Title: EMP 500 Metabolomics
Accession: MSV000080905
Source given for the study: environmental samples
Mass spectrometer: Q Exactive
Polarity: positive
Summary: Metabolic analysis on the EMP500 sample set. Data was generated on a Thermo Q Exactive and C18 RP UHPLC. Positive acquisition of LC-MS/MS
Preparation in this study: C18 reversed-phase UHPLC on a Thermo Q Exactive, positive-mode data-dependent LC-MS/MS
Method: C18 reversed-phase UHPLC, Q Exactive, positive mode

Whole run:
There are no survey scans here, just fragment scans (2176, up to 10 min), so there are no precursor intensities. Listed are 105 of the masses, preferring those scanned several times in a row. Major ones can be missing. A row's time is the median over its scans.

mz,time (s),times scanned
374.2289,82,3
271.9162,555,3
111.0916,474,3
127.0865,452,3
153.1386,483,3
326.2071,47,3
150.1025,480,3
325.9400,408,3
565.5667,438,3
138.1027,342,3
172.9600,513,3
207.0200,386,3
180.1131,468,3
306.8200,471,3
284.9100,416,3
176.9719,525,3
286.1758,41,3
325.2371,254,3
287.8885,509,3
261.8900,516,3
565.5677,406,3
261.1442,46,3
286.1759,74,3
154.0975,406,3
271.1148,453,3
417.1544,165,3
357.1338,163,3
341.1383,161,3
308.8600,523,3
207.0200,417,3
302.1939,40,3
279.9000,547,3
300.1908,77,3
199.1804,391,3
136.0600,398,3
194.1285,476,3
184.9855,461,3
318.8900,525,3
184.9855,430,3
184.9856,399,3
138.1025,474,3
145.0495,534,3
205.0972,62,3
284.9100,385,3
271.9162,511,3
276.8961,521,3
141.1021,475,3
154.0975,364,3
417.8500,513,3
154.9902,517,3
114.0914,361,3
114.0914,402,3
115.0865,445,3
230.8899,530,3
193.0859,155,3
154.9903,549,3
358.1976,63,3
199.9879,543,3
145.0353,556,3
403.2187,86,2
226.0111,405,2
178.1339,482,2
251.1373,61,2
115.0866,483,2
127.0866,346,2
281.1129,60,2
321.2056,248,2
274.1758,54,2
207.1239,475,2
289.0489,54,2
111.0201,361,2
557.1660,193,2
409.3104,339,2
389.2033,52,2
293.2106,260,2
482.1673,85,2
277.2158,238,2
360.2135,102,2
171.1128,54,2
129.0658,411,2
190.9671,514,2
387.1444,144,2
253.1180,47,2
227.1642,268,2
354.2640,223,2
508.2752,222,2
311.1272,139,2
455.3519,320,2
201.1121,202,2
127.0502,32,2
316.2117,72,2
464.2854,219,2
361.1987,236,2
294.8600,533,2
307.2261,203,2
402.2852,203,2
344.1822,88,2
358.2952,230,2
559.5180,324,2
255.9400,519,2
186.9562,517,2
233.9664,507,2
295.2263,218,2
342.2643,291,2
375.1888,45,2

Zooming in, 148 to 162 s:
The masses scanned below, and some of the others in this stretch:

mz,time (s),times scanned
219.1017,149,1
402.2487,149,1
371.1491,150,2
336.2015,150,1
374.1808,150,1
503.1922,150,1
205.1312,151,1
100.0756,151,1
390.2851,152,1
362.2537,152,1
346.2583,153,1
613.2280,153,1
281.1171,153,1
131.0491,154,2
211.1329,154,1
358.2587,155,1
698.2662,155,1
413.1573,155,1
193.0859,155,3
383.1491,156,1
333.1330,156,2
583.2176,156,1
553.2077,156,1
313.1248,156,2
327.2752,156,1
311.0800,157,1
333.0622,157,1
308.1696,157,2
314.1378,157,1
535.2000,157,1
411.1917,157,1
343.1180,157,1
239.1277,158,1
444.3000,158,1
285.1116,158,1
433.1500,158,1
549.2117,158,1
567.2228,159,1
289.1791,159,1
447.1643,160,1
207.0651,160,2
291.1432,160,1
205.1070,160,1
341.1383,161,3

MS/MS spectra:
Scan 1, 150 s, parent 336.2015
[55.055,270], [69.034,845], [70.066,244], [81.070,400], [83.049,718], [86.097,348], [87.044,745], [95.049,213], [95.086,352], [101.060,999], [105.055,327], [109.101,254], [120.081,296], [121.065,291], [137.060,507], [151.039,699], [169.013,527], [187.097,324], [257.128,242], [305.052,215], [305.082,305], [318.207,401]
Best ion formula, uncertain: C15H30NO7+. A better scan would help confirm this.
Assigned peaks:
- 55.055: C4H7+
- 69.034: C4H5O+
- 81.070: C6H9+
- 83.049: C5H7O+
- 87.044: C4H7O2+
- 95.049: C6H7O+
- 95.086: C7H11+
- 101.060: C5H9O2+
- 105.055: C4H9O3+
- 109.101: C8H13+
- 121.065: C8H9O+
- 137.060: C8H9O2+
- 151.039: C8H7O3+
- 169.013: C7H5O5+
- 187.097: C9H15O4+

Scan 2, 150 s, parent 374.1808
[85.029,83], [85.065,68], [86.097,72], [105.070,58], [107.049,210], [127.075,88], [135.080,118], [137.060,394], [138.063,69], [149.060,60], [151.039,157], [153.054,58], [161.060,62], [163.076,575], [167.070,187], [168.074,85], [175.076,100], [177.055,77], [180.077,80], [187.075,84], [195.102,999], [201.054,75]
Ion C17H28NO8+, likely [M+NH4]+ of C17H24O8; structure open.
Chance of each structure for C17H24O8 [M+NH4]+:
- Acantrifoside E, CC=Cc1cc(OC)c(OC2OC(CO)C(O)C(O)C2O)c(OC)c1 (0.15)
- 4-allyl-2,6-dimethoxyphenyl glucoside, C=CCc1cc(OC)c(OC2OC(CO)C(O)C(O)C2O)c(OC)c1 (0.07)
- COCC=Cc1ccc(OC2OC(CO)C(O)C(O)C2O)c(OC)c1 (0.03)
- other (0.75)
Assigned peaks:
- 85.029: C4H5O2+
- 85.065: C5H9O+
- 105.070: C8H9+
- 107.049: C7H7O+
- 127.075: C7H11O2+
- 135.080: C9H11O+
- 137.060: C8H9O2+
- 149.060: C9H9O2+
- 151.039: C8H7O3+
- 153.054: C8H9O3+
- 161.060: C10H9O2+
- 163.076: C10H11O2+
- 167.070: C9H11O3+
- 175.076: C11H11O2+
- 177.055: C10H9O3+
- 187.075: C12H11O2+
- 195.102: C11H15O3+
- 201.054: C12H9O3+

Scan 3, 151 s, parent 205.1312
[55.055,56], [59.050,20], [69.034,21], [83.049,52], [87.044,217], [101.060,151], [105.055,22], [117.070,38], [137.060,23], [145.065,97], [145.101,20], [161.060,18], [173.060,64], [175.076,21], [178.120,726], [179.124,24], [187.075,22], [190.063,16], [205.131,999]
Best ion formula, uncertain: C10H18N2NaO+.
Assigned peaks:
- 55.055: C4H7+
- 83.049: C5H7O+
- 117.070: C9H9+
- 178.120: C9H17NNaO+ (HCN lost)
- 205.131: C10H18N2NaO+ (precursor)

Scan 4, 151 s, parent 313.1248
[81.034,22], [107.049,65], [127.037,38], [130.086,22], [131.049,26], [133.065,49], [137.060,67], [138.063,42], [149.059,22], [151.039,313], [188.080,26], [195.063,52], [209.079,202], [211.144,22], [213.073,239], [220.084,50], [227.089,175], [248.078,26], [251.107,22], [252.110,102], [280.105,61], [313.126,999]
Best ion formula, uncertain: C13H22NaO7+. A better scan would help confirm this.
Assigned peaks:
- 81.034: C5H5O+
- 107.049: C7H7O+
- 127.037: C4H8NaO3+
- 131.049: C9H7O+
- 133.065: C9H9O+
- 137.060: C8H9O2+
- 149.059: C9H9O2+
- 151.039: C8H7O3+
- 195.063: C8H12NaO4+
- 209.079: C9H14NaO4+
- 213.073: C8H14NaO5+
- 227.089: C9H16NaO5+ (C4H6O2 lost)
- 313.126: C13H22NaO7+ (precursor)

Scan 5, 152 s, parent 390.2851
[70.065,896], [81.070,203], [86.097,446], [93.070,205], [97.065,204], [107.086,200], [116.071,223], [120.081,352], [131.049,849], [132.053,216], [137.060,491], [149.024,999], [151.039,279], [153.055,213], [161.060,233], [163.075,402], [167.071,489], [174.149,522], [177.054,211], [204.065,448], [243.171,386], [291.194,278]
Best ion formula, uncertain: C20H40NO6+. A better scan would help confirm this.
Assigned peaks:
- 81.070: C6H9+
- 93.070: C7H9+
- 97.065: C6H9O+
- 107.086: C8H11+
- 131.049: C9H7O+
- 137.060: C8H9O2+
- 149.024: C8H5O3+
- 151.039: C8H7O3+
- 153.055: C8H9O3+
- 161.060: C10H9O2+
- 163.075: C10H11O2+
- 167.071: C9H11O3+
- 174.149: C9H20NO2+
- 177.054: C10H9O3+
- 291.194: C18H27O3+

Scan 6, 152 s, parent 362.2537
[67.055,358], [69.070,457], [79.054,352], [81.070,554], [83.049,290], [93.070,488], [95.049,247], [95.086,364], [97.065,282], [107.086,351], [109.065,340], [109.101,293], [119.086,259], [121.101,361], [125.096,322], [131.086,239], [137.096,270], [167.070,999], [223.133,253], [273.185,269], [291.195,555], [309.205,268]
Ion C18H36NO6+, likely [M+NH4]+ of C18H32O6; structure open.
Chance of each structure for C18H32O6 [M+NH4]+:
- delta14-10-PhytoF, CCC(O)C=CC1OC(C(O)CCCCCCCC(=O)O)CC1O (0.12)
- delta14-9-PhytoF, CCC(O)C=CC(O)C1CC(O)C(CCCCCCCC(=O)O)O1 (0.06)
- FA 18:2+4O, CCC(O)C1CC(O)C(C=CC(O)CCCCCCCC(=O)O)O1 (0.06)
- delta10-13-PhytoF, CCC1OC(C(O)C=CC(O)CCCCCCCC(=O)O)CC1O (0.05)
- other (0.71)
Assigned peaks:
- 67.055: C5H7+
- 69.070: C5H9+
- 79.054: C6H7+
- 81.070: C6H9+
- 83.049: C5H7O+
- 93.070: C7H9+
- 95.049: C6H7O+
- 95.086: C7H11+
- 97.065: C6H9O+
- 107.086: C8H11+
- 109.065: C7H9O+
- 109.101: C8H13+
- 119.086: C9H11+
- 121.101: C9H13+
- 125.096: C8H13O+
- 131.086: C10H11+
- 137.096: C9H13O+
- 167.070: C9H11O3+
- 273.185: C18H25O2+
- 291.195: C18H27O3+
- 309.205: C18H29O4+ (2 H2O + NH3 lost)

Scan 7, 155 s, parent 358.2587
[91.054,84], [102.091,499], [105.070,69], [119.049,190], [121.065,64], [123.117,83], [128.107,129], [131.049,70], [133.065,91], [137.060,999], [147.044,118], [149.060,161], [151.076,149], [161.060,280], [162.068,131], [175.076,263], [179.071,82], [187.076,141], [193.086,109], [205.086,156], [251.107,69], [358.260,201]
Best ion formula, uncertain: C19H36NO5+. A better scan would help confirm this.
Assigned peaks:
- 91.054: C7H7+
- 102.091: C5H12NO+
- 105.070: C8H9+
- 119.049: C8H7O+
- 121.065: C8H9O+
- 123.117: C9H15+
- 128.107: C7H14NO+
- 131.049: C9H7O+
- 133.065: C9H9O+
- 137.060: C8H9O2+
- 147.044: C9H7O2+
- 149.060: C9H9O2+
- 151.076: C9H11O2+
- 161.060: C10H9O2+
- 162.068: C10H10O2+•
- 175.076: C11H11O2+
- 179.071: C10H11O3+
- 187.076: C12H11O2+
- 193.086: C11H13O3+
- 358.260: C19H36NO5+ (precursor)

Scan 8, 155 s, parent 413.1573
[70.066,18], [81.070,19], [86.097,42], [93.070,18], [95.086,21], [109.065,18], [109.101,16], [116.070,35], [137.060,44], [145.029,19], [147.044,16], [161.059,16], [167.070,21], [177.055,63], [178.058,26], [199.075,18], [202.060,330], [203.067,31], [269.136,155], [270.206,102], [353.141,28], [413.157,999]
Small ions: 116.070 C5H10NO2+, 109.065 C7H9O+, 95.086 C7H11+, 93.070 C7H9+, 86.097 C5H12N+, 81.070 C6H9+, 70.066 C4H8N+. No confident formula. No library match.

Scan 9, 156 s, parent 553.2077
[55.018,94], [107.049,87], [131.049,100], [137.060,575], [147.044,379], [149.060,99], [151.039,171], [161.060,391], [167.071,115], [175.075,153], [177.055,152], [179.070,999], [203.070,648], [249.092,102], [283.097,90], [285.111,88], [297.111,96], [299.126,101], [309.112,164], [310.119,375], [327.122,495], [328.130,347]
Best ion formula, uncertain: C30H33O10+.
Assigned peaks:
- 55.018: C3H3O+
- 107.049: C7H7O+
- 131.049: C9H7O+
- 137.060: C8H9O2+
- 147.044: C9H7O2+
- 149.060: C9H9O2+
- 151.039: C8H7O3+
- 161.060: C10H9O2+
- 167.071: C9H11O3+
- 175.075: C11H11O2+
- 177.055: C10H9O3+
- 179.070: C10H11O3+
- 203.070: C12H11O3+
- 249.092: C17H13O2+
- 283.097: C17H15O4+
- 285.111: C17H17O4+
- 297.111: C18H17O4+
- 309.112: C19H17O4+
- 310.119: C19H18O4+•
- 327.122: C19H19O5+
- 328.130: C19H20O5+•

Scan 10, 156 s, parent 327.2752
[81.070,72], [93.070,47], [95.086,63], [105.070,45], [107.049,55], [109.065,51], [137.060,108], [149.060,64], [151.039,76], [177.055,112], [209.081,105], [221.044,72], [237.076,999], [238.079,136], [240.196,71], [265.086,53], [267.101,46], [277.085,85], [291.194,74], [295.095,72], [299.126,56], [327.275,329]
The ion is C17H35N4O2+. A better scan would help confirm this. Some main peaks are unassigned, so the spectrum may be mixed.

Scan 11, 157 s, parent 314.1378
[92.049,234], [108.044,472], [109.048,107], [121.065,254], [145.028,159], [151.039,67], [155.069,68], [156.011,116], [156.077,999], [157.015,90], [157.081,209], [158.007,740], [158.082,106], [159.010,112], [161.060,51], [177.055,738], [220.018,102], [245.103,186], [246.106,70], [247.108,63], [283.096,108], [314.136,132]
The ion is C18H20NO4+.

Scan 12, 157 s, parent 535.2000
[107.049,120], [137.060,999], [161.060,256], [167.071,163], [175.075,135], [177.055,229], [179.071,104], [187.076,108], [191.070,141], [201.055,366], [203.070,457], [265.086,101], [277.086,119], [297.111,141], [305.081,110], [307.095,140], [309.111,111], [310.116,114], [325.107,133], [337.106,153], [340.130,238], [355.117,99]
Best ion formula, uncertain: C30H31O9+.
Chance of each structure for C30H30O9 [M+H]+:
- COc1cc(C2Oc3c(OC)cc(C4Oc5c(OC)cc(C=CC=O)cc5C4CO)cc3C2CO)ccc1O (0.20)
- other (0.80)
Assigned peaks:
- 107.049: C7H7O+
- 137.060: C8H9O2+
- 161.060: C10H9O2+
- 167.071: C9H11O3+
- 175.075: C11H11O2+
- 177.055: C10H9O3+
- 179.071: C10H11O3+
- 187.076: C12H11O2+
- 191.070: C11H11O3+
- 201.055: C12H9O3+
- 203.070: C12H11O3+
- 265.086: C17H13O3+
- 277.086: C18H13O3+
- 297.111: C18H17O4+
- 305.081: C19H13O4+
- 307.095: C19H15O4+
- 309.111: C19H17O4+
- 325.107: C19H17O5+
- 337.106: C20H17O5+
- 340.130: C20H20O5+•
- 355.117: C20H19O6+

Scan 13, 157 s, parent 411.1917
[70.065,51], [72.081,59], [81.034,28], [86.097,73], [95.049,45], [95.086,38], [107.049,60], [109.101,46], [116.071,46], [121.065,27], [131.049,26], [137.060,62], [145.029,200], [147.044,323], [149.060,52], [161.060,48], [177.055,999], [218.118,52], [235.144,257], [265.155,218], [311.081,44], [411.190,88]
Tentatively COc1cc(C=CC(=O)NCCCCNC(=O)C=Cc2ccc(O)cc2)ccc1O (C23H26N2O5, [M+H]+). Class: Cinnamic acids and derivatives.
Chance of each structure for C23H26N2O5 [M+H]+:
- COc1cc(C=CC(=O)NCCCCNC(=O)C=Cc2ccc(O)cc2)ccc1O (0.69)
- Coumaroyl feruloylputrescine, COc1cc(C=CC(=O)N(CCCCN)C(=O)C=Cc2ccc(O)cc2)ccc1O (0.04)
- other (0.27)
Assigned peaks:
- 70.065: C4H8N+
- 72.081: C4H10N+
- 86.097: C5H12N+
- 95.049: C6H7O+
- 107.049: C7H7O+
- 109.101: C8H13+
- 116.071: C5H10NO2+
- 137.060: C8H9O2+
- 145.029: C9H5O2+
- 147.044: C9H7O2+
- 149.060: C9H9O2+
- 161.060: C10H9O2+
- 177.055: C10H9O3+
- 218.118: C13H16NO2+
- 235.144: C13H19N2O2+
- 265.155: C14H21N2O3+
- 411.190: C23H27N2O5+ (precursor)

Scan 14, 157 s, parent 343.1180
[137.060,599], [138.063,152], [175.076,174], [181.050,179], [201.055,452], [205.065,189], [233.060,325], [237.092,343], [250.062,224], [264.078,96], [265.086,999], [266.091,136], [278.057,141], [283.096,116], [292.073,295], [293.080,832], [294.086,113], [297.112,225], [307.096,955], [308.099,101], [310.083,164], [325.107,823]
[M+H]+ of C19H18O6; a weak lead is Decarboxylated 8,5'-diferulic acid, COc1cc(C=Cc2cc(C=CC(=O)O)cc(OC)c2O)ccc1O or something close to it.
Chance of each structure for C19H18O6 [M+H]+:
- Decarboxylated 8,5'-diferulic acid, COc1cc(C=Cc2cc(C=CC(=O)O)cc(OC)c2O)ccc1O (0.09)
- COc1cc(C=Cc2cc(O)c(OC)cc2C=CC(=O)O)ccc1O (0.09)
- other (0.82)
Assigned peaks:
- 137.060: C8H9O2+
- 175.076: C11H11O2+
- 181.050: C9H9O4+
- 201.055: C12H9O3+
- 205.065: C15H9O+
- 233.060: C16H9O2+
- 237.092: C16H13O2+
- 250.062: C16H10O3+•
- 265.086: C17H13O3+ (C2H6O3 lost)
- 278.057: C17H10O4+•
- 283.096: C17H15O4+ (C2H4O2 lost)
- 292.073: C18H12O4+•
- 293.080: C18H13O4+
- 297.112: C18H17O4+ (CH2O2 lost)
- 307.096: C19H15O4+ (2 H2O lost)
- 310.083: C18H14O5+•
- 325.107: C19H17O5+ (H2O lost)

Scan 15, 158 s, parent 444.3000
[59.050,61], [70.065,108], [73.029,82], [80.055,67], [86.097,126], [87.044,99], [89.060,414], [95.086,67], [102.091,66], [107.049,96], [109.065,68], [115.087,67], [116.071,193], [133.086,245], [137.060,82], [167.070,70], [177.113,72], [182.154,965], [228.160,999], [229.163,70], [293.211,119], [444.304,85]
Small ions: 133.086 C6H13O3+, 116.071 C5H10NO2+, 115.087 C5H11N2O+, 109.065 C7H9O+, 102.091 C5H12NO+, 95.086 C7H11+, 89.060 C4H9O2+, 87.044 C4H7O2+, 86.097 C5H12N+, 73.029 C3H5O2+, 70.065 C4H8N+, 59.050 C3H7O+. Possible markers: 133.086 (polyethylene glycol unit), 89.060 (polyethylene glycol unit). No confident formula. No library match.

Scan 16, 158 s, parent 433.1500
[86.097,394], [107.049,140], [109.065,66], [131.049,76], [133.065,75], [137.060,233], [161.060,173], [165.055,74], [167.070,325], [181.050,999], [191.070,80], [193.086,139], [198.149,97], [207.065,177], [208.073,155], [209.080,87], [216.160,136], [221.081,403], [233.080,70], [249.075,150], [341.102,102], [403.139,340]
Losses from the precursor: CH2O to 403.139. Small ions: 109.065 C7H9O+, 86.097 C5H12N+. Possible markers: 86.097 (leucine or isoleucine immonium). No confident formula. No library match.

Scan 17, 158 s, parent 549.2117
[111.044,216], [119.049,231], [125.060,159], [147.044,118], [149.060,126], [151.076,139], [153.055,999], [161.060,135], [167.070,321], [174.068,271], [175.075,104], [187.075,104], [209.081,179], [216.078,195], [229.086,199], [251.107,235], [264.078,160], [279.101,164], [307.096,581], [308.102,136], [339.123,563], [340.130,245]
Best ion formula, uncertain: C31H33O9+.
Assigned peaks:
- 111.044: C6H7O2+
- 119.049: C8H7O+
- 125.060: C7H9O2+
- 147.044: C9H7O2+
- 149.060: C9H9O2+
- 151.076: C9H11O2+
- 153.055: C8H9O3+
- 161.060: C10H9O2+
- 167.070: C9H11O3+
- 174.068: C11H10O2+•
- 175.075: C11H11O2+
- 187.075: C12H11O2+
- 209.081: C11H13O4+
- 216.078: C13H12O3+•
- 229.086: C14H13O3+
- 251.107: C17H15O2+
- 264.078: C17H12O3+•
- 279.101: C18H15O3+
- 307.096: C19H15O4+
- 339.123: C20H19O5+
- 340.130: C20H20O5+•

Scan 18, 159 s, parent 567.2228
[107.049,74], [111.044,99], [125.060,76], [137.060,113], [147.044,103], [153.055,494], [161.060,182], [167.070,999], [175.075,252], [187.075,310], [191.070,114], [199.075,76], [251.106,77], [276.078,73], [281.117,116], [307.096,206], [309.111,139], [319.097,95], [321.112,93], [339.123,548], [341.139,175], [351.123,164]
Best ion formula, uncertain: C31H35O10+.
Assigned peaks:
- 107.049: C7H7O+
- 111.044: C6H7O2+
- 125.060: C7H9O2+
- 137.060: C8H9O2+
- 147.044: C9H7O2+
- 153.055: C8H9O3+
- 161.060: C10H9O2+
- 167.070: C9H11O3+
- 175.075: C11H11O2+
- 187.075: C12H11O2+
- 191.070: C11H11O3+
- 199.075: C13H11O2+
- 251.106: C17H15O2+
- 281.117: C18H17O3+
- 307.096: C19H15O4+
- 309.111: C19H17O4+
- 319.097: C20H15O4+
- 321.112: C20H17O4+
- 339.123: C20H19O5+
- 341.139: C20H21O5+
- 351.123: C21H19O5+

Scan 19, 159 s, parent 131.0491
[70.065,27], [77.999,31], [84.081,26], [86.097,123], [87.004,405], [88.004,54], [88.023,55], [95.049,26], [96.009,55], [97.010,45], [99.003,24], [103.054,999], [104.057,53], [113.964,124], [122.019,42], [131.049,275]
Losses from the precursor: CO to 103.054. Small ions: 103.054 C8H7+. No confident formula. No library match.

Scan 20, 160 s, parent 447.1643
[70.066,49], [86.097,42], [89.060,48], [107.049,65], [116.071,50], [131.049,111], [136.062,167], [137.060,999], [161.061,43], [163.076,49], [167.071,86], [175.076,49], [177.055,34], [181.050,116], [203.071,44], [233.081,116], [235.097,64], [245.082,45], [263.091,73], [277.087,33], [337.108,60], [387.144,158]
Ion C23H27O9+, likely [M+H]+ of C23H26O9; structure open.
Chance of each structure for C23H26O9 [M+H]+:
- COc1cc(C2OCC3(OC(C)=O)C(c4cc(OC)c(O)c(OC)c4)OCC23)ccc1O (in silico) (0.12)
- COc1cc(C(OC(C)=O)C2COC(=O)C2Cc2cc(OC)c(O)c(OC)c2)ccc1O (in silico) (0.05)
- COc1cc(C2OCC3C(c4cc(OC)c(O)c(OC)c4)OCC23OC(C)=O)ccc1O (in silico) (0.04)
- other (0.79)
Assigned peaks:
- 89.060: C4H9O2+
- 107.049: C7H7O+
- 131.049: C9H7O+
- 137.060: C8H9O2+
- 161.061: C10H9O2+
- 163.076: C10H11O2+
- 167.071: C9H11O3+
- 175.076: C11H11O2+
- 181.050: C9H9O4+
- 203.071: C12H11O3+
- 233.081: C13H13O4+
- 235.097: C13H15O4+
- 245.082: C14H13O4+
- 263.091: C14H15O5+
- 337.108: C20H17O5+
- 387.144: C21H23O7+ (C2H4O2 lost)

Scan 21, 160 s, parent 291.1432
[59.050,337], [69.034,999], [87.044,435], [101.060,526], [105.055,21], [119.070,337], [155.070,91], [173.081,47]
Tentatively COC(=O)CC(C)OC(=O)CC(C)OC(=O)CC(C)O (C13H22O7, [M+H]+). Class: Carboxylic acids and derivatives.
Chance of each structure for C13H22O7 [M+H]+:
- COC(=O)CC(C)OC(=O)CC(C)OC(=O)CC(C)O (0.54)
- 3-[3-(4-hydroxybutanoyloxy)pentanoyloxy]butanoic acid, CCC(CC(=O)OC(C)CC(=O)O)OC(=O)CCCO (0.04)
- other (0.42)
Assigned peaks:
- 59.050: C3H7O+
- 69.034: C4H5O+
- 87.044: C4H7O2+
- 101.060: C5H9O2+
- 119.070: C5H11O3+
- 155.070: C8H11O3+
- 173.081: C8H13O4+

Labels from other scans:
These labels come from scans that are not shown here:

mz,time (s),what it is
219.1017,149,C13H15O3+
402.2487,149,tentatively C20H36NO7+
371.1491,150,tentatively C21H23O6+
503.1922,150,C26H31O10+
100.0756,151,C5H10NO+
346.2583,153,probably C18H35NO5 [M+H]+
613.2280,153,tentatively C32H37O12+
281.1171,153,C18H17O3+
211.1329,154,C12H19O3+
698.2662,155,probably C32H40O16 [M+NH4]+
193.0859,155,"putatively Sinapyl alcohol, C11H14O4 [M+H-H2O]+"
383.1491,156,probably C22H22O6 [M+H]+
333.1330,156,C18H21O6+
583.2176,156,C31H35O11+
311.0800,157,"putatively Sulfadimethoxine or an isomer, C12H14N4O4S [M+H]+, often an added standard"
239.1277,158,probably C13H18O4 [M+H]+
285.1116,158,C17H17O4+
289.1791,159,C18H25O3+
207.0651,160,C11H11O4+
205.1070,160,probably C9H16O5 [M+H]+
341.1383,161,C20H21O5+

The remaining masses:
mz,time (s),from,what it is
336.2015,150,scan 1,tentatively C15H30NO7+
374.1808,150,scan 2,probably C17H24O8 [M+NH4]+
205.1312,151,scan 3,tentatively C10H18N2NaO+
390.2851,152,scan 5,tentatively C20H40NO6+
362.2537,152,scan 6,probably C18H32O6 [M+NH4]+
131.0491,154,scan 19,unassigned
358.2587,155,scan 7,tentatively C19H36NO5+
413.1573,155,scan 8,unassigned
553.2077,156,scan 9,tentatively C30H33O10+
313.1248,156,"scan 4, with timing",probably [M+Na]+ of the molecule that gives 291.1432 (tentatively COC(=O)CC(C)OC(=O)CC(C)OC(=O)CC(C)O)
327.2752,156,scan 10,probably C17H35N4O2+ (the spectrum may be mixed)
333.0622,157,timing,"probably [M+Na]+ of the molecule that gives 311.0800 (putatively Sulfadimethoxine or an isomer), often an added standard"
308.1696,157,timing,probably [M+NH4]+ of the molecule that gives 291.1432 (tentatively COC(=O)CC(C)OC(=O)CC(C)OC(=O)CC(C)O)
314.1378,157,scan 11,probably C18H20NO4+
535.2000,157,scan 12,tentatively C30H31O9+
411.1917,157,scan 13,"tentatively COc1cc(C=CC(=O)NCCCCNC(=O)C=Cc2ccc(O)cc2)ccc1O, C23H26N2O5 [M+H]+"
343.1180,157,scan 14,"tentatively Decarboxylated 8,5'-diferulic acid or an isomer, C19H18O6 [M+H]+"
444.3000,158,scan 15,unassigned
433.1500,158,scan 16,unassigned
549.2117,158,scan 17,tentatively C31H33O9+
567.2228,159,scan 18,tentatively C31H35O10+
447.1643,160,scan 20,probably C23H26O9 [M+H]+
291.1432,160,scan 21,"tentatively COC(=O)CC(C)OC(=O)CC(C)OC(=O)CC(C)O, C13H22O7 [M+H]+"

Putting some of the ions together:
- At 157 s, 2 masses probably come from one molecule, putatively Sulfadimethoxine or an isomer (C12H14N4O4S), often an added standard: 311.0800 [M+H]+ and 333.0622 [M+Na]+.
- At 160 s, 3 masses probably come from one molecule, tentatively COC(=O)CC(C)OC(=O)CC(C)OC(=O)CC(C)O (C13H22O7): 291.1432 [M+H]+, 313.1248 [M+Na]+ and 308.1696 [M+NH4]+.